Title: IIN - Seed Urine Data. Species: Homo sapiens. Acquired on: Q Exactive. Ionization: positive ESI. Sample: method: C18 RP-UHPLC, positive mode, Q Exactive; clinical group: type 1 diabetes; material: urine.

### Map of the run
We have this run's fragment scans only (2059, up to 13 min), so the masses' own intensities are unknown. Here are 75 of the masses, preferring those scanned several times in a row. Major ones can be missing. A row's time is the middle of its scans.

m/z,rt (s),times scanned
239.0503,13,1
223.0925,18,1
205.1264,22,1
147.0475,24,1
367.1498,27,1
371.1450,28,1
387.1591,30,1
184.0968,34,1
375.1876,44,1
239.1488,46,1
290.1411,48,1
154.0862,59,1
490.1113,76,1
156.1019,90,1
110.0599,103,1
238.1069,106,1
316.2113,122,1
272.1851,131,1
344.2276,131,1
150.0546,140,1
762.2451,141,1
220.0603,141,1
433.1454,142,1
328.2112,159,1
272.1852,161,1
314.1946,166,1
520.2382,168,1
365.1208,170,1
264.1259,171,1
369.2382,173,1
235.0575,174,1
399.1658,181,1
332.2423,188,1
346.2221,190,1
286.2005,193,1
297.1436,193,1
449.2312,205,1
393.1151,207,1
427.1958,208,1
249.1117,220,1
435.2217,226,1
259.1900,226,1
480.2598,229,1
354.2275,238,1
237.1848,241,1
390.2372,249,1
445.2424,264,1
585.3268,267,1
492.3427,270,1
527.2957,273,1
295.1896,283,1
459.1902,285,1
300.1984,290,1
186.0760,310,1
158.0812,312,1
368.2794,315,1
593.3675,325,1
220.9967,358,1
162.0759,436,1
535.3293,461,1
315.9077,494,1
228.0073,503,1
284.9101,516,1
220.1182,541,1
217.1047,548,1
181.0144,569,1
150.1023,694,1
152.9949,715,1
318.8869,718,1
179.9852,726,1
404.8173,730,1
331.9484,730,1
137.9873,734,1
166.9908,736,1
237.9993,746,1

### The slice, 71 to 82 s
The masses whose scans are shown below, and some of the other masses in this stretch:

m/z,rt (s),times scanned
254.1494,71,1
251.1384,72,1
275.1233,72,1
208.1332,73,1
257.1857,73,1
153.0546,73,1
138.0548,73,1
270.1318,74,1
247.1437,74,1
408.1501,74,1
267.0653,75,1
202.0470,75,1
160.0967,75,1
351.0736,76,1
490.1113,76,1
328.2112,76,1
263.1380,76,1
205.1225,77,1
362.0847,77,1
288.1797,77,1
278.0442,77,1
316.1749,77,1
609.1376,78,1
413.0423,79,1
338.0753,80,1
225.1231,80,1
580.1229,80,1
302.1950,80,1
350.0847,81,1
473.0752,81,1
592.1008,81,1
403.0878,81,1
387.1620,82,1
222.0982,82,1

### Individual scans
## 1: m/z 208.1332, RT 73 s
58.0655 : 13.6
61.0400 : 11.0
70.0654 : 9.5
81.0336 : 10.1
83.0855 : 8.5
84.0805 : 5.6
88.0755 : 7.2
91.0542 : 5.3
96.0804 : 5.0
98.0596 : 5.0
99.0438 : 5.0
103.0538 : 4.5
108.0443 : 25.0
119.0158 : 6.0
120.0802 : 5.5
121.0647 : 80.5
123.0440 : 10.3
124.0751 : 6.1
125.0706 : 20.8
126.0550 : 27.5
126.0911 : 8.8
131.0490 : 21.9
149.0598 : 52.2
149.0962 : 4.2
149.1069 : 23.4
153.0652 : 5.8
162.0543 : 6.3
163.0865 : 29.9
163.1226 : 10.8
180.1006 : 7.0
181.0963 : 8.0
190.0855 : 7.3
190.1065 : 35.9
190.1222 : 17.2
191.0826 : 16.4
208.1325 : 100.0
The ion is C12H18NO2+. Estimated probability 0.99.
Assigned peaks: 58.0655 = C3H8N+; 70.0654 = C4H8N+; 81.0336 = C5H5O+; 83.0855 = C6H11+; 84.0805 = C5H10N+; 88.0755 = C4H10NO+; 91.0542 = C7H7+; 96.0804 = C6H10N+; 98.0596 = C5H8NO+; 99.0438 = C5H7O2+; 103.0538 = C8H7+; 108.0443 = C6H6NO+; 120.0802 = C8H10N+ loss of C4H8O2; 121.0647 = C8H9O+ loss of C4H9NO; 123.0440 = C7H7O2+ loss of C5H11N; 124.0751 = C7H10NO+ loss of C5H8O; 126.0550 = C6H8NO2+ loss of C6H10; 126.0911 = C7H12NO+ loss of C5H6O; 131.0490 = C9H7O+; 149.0598 = C9H9O2+ loss of C3H9N; 149.0962 = C10H13O+ loss of C2H5NO; 190.1222 = C12H16NO+ loss of H2O; 208.1325 = C12H18NO2+ precursor

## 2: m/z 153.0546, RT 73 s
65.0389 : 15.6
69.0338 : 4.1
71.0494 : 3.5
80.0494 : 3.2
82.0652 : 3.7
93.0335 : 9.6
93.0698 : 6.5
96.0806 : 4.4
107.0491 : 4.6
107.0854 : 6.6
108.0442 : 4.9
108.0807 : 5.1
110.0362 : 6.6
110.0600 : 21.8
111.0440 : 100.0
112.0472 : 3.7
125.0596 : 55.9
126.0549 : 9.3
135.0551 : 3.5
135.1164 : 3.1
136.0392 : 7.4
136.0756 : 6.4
The ion is C8H9O3+. Estimated probability 1.00.
Assigned peaks: 65.0389 = C5H5+ loss of C3H4O3; 69.0338 = C4H5O+ loss of C4H4O2; 93.0335 = C6H5O+ loss of C2H4O2; 107.0491 = C7H7O+ loss of CH2O2; 111.0440 = C6H7O2+ loss of C2H2O; 125.0596 = C7H9O2+ loss of CO

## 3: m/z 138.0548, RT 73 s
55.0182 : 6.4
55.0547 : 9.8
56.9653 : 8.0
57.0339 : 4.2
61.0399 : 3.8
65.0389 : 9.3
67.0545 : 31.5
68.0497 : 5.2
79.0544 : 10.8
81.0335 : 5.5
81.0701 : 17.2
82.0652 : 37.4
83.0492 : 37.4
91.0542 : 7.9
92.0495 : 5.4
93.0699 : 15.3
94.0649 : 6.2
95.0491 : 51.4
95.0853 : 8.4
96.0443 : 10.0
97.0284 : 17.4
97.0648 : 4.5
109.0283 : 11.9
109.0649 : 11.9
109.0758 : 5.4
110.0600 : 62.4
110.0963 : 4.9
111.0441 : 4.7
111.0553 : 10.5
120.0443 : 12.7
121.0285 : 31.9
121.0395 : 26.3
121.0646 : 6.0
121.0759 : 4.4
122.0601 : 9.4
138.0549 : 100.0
The ion is C7H8NO2+. Estimated probability 0.98.
Assigned peaks: 55.0182 = C3H3O+ loss of C4H5NO; 55.0547 = C4H7+ loss of C3HNO2; 57.0339 = C3H5O+ loss of C4H3NO; 65.0389 = C5H5+ loss of C2H3NO2; 67.0545 = C5H7+ loss of C2HNO2; 68.0497 = C4H6N+ loss of C3H2O2; 79.0544 = C6H7+ loss of CHNO2; 81.0335 = C5H5O+ loss of C2H3NO; 82.0652 = C5H8N+ loss of C2O2; 83.0492 = C5H7O+ loss of C2HNO; 92.0495 = C6H6N+ loss of CH2O2; 94.0649 = C6H8N+ loss of CO2; 95.0491 = C6H7O+ loss of HNCO; 96.0443 = C5H6NO+ loss of C2H2O; 97.0284 = C5H5O2+ loss of C2H3N; 109.0283 = C6H5O2+ loss of CH3N; 110.0600 = C6H8NO+ loss of CO; 111.0441 = C6H7O2+ loss of HCN; 120.0443 = C7H6NO+ loss of H2O; 121.0285 = C7H5O2+ loss of NH3; 138.0549 = C7H8NO2+ precursor

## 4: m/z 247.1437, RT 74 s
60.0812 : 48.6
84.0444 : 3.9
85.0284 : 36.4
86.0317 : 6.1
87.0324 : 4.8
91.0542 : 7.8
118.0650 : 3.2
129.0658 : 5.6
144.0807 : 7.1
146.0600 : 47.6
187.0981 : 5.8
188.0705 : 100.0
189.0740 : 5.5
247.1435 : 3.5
[M+H]+ of C14H18N2O2. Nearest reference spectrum Hypaphorine, C[N+](C)(C)C(Cc1c[nH]c2ccccc12)C(=O)[O-]; the fit is partial, so an isomer is as likely.
Assigned peaks: 60.0812 = C3H10N+; 118.0650 = C8H8N+; 144.0807 = C10H10N+; 146.0600 = C9H8NO+; 188.0705 = C11H10NO2+ loss of C3H9N; 247.1435 = C14H19N2O2+ precursor

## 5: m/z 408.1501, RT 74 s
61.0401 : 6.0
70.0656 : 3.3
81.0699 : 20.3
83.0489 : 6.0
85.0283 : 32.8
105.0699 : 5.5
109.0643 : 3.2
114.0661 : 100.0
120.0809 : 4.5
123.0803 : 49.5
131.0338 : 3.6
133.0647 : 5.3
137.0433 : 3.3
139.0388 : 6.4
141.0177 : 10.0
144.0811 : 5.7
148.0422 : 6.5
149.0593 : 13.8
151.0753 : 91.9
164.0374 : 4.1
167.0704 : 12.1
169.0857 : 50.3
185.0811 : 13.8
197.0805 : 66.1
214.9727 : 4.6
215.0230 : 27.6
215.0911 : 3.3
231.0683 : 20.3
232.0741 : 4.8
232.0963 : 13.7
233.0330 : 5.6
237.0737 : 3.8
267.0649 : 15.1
Low-mass fragments fit 144.0811 C10H10N+, 123.0803 C8H11O+, 114.0661 C4H8N3O+, 105.0699 C8H9+, 85.0283 C4H5O2+, 81.0699 C6H9+.

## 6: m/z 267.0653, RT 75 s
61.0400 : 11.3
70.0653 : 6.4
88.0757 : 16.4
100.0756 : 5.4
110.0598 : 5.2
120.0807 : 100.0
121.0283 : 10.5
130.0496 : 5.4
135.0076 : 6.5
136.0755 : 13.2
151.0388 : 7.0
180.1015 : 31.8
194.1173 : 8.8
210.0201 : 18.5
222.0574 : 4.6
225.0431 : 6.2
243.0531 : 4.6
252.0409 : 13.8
Low-mass fragments fit 136.0755 C8H10NO+, 130.0496 C5H8NO3+, 120.0807 C8H10N+, 100.0756 C5H10NO+, 88.0757 C4H10NO+, 70.0653 C4H8N+.

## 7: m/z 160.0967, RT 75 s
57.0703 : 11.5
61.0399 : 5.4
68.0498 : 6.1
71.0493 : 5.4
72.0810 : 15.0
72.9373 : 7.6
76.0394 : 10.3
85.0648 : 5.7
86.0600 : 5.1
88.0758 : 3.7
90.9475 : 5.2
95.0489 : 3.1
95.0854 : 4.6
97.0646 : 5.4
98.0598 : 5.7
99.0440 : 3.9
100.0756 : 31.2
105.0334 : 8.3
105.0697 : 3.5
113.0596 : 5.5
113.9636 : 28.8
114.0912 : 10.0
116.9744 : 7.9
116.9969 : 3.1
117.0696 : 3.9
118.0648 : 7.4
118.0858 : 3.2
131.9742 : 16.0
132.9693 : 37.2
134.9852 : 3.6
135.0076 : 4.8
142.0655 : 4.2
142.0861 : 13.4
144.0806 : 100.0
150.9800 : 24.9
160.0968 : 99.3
Likely formula C7H13NO3 ([M+H]+, ion C7H14NO3+). Some main peaks are unassigned, so the spectrum may be mixed.

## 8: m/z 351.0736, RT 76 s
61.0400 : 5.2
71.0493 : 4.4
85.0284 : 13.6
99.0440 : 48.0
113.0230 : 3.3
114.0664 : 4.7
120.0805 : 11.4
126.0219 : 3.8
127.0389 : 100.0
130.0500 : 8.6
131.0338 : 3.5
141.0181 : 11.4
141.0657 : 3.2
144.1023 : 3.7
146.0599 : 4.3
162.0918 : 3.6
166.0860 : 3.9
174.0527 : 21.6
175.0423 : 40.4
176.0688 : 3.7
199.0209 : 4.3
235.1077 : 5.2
Mass differences fit C6H8O6 to 175.0423. Low-mass fragments fit 130.0500 C5H8NO3+, 127.0389 C6H7O3+, 120.0805 C8H10N+, 99.0440 C5H7O2+, 85.0284 C4H5O2+. Ranked ion formulas (unconfirmed): C16H16ClN2O5+, score 0.11.

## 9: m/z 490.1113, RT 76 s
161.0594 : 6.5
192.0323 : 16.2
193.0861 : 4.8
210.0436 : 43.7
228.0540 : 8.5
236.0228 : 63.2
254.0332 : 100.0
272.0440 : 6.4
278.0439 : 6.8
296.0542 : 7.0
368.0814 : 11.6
Ranked ion formulas (unconfirmed): C18H24N3O11S+, score 0.32.

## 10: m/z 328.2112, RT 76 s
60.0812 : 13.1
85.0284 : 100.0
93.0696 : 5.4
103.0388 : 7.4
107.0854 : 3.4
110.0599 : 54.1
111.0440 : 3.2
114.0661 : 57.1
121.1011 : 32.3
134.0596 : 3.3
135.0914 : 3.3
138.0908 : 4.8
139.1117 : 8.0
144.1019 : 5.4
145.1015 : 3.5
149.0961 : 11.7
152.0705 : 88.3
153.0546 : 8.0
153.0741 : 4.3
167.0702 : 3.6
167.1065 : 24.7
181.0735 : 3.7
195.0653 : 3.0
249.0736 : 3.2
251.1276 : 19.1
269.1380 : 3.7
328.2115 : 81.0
Level 3: CAR 10:2;O | C17H29NO5 | [M+H]+. The places of the oxygens and of any double bond are not determined.
Assigned peaks: 60.0812 = C3H10N+; 85.0284 = C4H5O2+; 93.0696 = C7H9+; 103.0388 = C4H7O3+; 110.0599 = C6H8NO+; 121.1011 = C9H13+; 138.0908 = C8H12NO+; 139.1117 = C9H15O+; 144.1019 = C7H14NO2+; 149.0961 = C10H13O+; 152.0705 = C8H10NO2+; 153.0546 = C8H9O3+; 167.1065 = C10H15O2+; 251.1276 = C14H19O4+; 328.2115 = C17H30NO5+ precursor

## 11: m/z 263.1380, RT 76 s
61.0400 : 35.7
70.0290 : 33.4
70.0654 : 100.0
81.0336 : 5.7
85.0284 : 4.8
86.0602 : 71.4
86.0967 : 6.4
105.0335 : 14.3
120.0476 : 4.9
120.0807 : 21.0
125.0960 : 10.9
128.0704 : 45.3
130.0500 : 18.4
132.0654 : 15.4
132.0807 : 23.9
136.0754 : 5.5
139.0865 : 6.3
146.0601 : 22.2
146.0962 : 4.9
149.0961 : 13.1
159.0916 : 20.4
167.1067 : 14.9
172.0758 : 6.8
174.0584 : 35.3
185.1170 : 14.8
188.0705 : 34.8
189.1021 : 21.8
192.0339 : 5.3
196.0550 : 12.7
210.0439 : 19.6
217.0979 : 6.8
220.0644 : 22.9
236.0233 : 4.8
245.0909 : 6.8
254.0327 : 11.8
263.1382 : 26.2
[M+H]+ of C14H18N2O3; a weak lead is 2-(2-hydroxypropylamino)-3-(1H-indol-3-yl)propanoic acid, CC(O)CNC(Cc1c[nH]c2ccccc12)C(=O)O or something close to it. This scan alone may not settle the call. Estimated probability 0.55.
Assigned peaks: 70.0290 = C3H4NO+; 70.0654 = C4H8N+; 81.0336 = C5H5O+; 85.0284 = C4H5O2+; 86.0602 = C4H8NO+; 86.0967 = C5H12N+; 105.0335 = C7H5O+; 120.0807 = C8H10N+; 125.0960 = C8H13O+; 128.0704 = C6H10NO2+; 130.0500 = C5H8NO3+; 132.0654 = C5H10NO3+; 132.0807 = C9H10N+; 136.0754 = C8H10NO+; 139.0865 = C7H11N2O+; 146.0601 = C9H8NO+; 146.0962 = C10H12N+; 149.0961 = C10H13O+; 159.0916 = C10H11N2+; 167.1067 = C10H15O2+ loss of C4H4N2O; 172.0758 = C11H10NO+ loss of C3H9NO2; 185.1170 = C10H17O3+ loss of C4H2N2; 188.0705 = C11H10NO2+ loss of C3H9NO; 189.1021 = C11H13N2O+ loss of C3H6O2; 217.0979 = C12H13N2O2+ loss of C2H6O; 263.1382 = C14H19N2O3+ precursor

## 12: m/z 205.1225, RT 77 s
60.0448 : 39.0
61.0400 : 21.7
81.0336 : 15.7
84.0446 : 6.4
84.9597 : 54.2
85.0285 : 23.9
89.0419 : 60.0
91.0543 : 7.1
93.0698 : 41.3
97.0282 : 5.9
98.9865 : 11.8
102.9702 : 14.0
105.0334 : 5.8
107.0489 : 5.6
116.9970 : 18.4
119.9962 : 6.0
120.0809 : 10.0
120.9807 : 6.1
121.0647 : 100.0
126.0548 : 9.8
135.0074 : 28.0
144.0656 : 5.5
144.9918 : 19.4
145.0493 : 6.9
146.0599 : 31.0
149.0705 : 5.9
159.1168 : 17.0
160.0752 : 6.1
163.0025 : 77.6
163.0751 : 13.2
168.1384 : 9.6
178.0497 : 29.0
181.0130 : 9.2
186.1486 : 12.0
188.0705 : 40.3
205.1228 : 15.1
Ion formula probably C13H17O2+. Possibly formed in the source. Some main peaks are unassigned, so the spectrum may be mixed.

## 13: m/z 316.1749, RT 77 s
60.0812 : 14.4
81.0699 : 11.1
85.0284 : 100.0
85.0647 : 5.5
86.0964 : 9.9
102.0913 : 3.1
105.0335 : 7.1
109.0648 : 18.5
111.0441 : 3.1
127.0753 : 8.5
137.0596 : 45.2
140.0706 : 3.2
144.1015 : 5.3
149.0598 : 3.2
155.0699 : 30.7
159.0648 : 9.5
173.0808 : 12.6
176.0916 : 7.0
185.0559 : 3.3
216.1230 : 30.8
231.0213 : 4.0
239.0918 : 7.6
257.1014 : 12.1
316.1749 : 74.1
Fragments are those of a acylcarnitine. Mass fits CAR 8:2;O2, C15H25NO6, as [M+H]+. Only the carbons, unsaturation and extra oxygens of the chain are known.
Assigned peaks: 60.0812 = C3H10N+; 81.0699 = C6H9+; 85.0284 = C4H5O2+; 85.0647 = C5H9O+; 86.0964 = C5H12N+; 105.0335 = C7H5O+; 109.0648 = C7H9O+; 127.0753 = C7H11O2+; 137.0596 = C8H9O2+; 144.1015 = C7H14NO2+; 155.0699 = C8H11O3+; 159.0648 = C7H11O4+; 173.0808 = C8H13O4+; 176.0916 = C7H14NO4+; 216.1230 = C10H18NO4+; 239.0918 = C12H15O5+; 257.1014 = C12H17O6+ loss of C3H9N; 316.1749 = C15H26NO6+ precursor

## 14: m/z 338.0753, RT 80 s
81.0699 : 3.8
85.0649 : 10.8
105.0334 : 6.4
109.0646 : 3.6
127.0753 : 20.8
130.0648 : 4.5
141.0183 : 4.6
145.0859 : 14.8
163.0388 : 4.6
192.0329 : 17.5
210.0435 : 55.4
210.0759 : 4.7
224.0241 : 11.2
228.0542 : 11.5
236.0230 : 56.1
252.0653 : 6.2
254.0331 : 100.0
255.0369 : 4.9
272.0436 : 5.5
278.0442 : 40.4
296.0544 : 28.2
Low-mass fragments fit 145.0859 C7H13O3+, 127.0753 C7H11O2+, 85.0649 C5H9O+.

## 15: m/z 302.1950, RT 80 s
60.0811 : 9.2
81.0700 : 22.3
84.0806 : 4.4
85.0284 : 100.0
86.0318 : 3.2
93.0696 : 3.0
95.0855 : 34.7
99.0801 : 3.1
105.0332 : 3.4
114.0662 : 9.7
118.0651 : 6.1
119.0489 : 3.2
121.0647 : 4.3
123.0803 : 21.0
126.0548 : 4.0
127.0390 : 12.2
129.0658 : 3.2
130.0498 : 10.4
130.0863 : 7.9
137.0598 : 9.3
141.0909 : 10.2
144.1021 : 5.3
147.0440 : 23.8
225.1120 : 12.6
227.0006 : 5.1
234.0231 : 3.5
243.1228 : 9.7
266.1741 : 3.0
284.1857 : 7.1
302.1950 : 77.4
[M+H]+ of CAR 8:1;O, C15H27NO5 (rule-based lipid annotation).
Assigned peaks: 60.0811 = C3H10N+; 81.0700 = C6H9+; 84.0806 = C5H10N+; 85.0284 = C4H5O2+; 95.0855 = C7H11+; 118.0651 = C8H8N+; 121.0647 = C8H9O+; 123.0803 = C8H11O+; 127.0390 = C6H7O3+; 130.0498 = C5H8NO3+; 130.0863 = C6H12NO2+; 137.0598 = C8H9O2+; 141.0909 = C8H13O2+; 144.1021 = C7H14NO2+; 147.0440 = C9H7O2+; 225.1120 = C12H17O4+; 243.1228 = C12H19O5+ loss of C3H9N; 284.1857 = C15H26NO4+ loss of H2O; 302.1950 = C15H28NO5+ precursor

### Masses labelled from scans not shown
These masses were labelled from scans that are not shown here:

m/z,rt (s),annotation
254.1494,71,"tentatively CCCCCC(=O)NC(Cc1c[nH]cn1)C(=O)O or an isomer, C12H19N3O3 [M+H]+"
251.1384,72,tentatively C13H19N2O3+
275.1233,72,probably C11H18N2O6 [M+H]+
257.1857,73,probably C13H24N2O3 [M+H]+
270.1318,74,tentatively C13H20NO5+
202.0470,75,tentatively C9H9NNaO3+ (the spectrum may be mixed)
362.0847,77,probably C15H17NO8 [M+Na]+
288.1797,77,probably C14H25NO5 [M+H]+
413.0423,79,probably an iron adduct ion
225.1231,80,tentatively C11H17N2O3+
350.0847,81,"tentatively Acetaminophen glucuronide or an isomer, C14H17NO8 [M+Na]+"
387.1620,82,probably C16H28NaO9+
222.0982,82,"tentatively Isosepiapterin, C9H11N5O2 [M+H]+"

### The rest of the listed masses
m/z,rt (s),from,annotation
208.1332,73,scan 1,C12H18NO2+
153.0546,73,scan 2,C8H9O3+
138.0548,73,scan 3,C7H8NO2+
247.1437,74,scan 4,"tentatively Hypaphorine or an isomer, C14H18N2O2 [M+H]+"
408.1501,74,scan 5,unassigned
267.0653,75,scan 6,unassigned
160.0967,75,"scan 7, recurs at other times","probably C7H13NO3 [M+H]+ (the spectrum may be mixed) (perhaps background, or a peak's tail)"
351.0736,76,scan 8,unassigned
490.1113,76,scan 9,unassigned
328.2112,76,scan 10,"CAR 10:2;O, C17H29NO5 [M+H]+"
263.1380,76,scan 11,"tentatively 2-(2-hydroxypropylamino)-3-(1H-indol-3-yl)propanoic acid or an isomer, C14H18N2O3 [M+H]+"
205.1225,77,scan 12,tentatively C13H17O2+ (the spectrum may be mixed)
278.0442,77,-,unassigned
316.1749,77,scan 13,"CAR 8:2;O2, C15H25NO6 [M+H]+"
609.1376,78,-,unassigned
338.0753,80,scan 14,unassigned
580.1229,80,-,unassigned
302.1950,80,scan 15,"CAR 8:1;O, C15H27NO5 [M+H]+"
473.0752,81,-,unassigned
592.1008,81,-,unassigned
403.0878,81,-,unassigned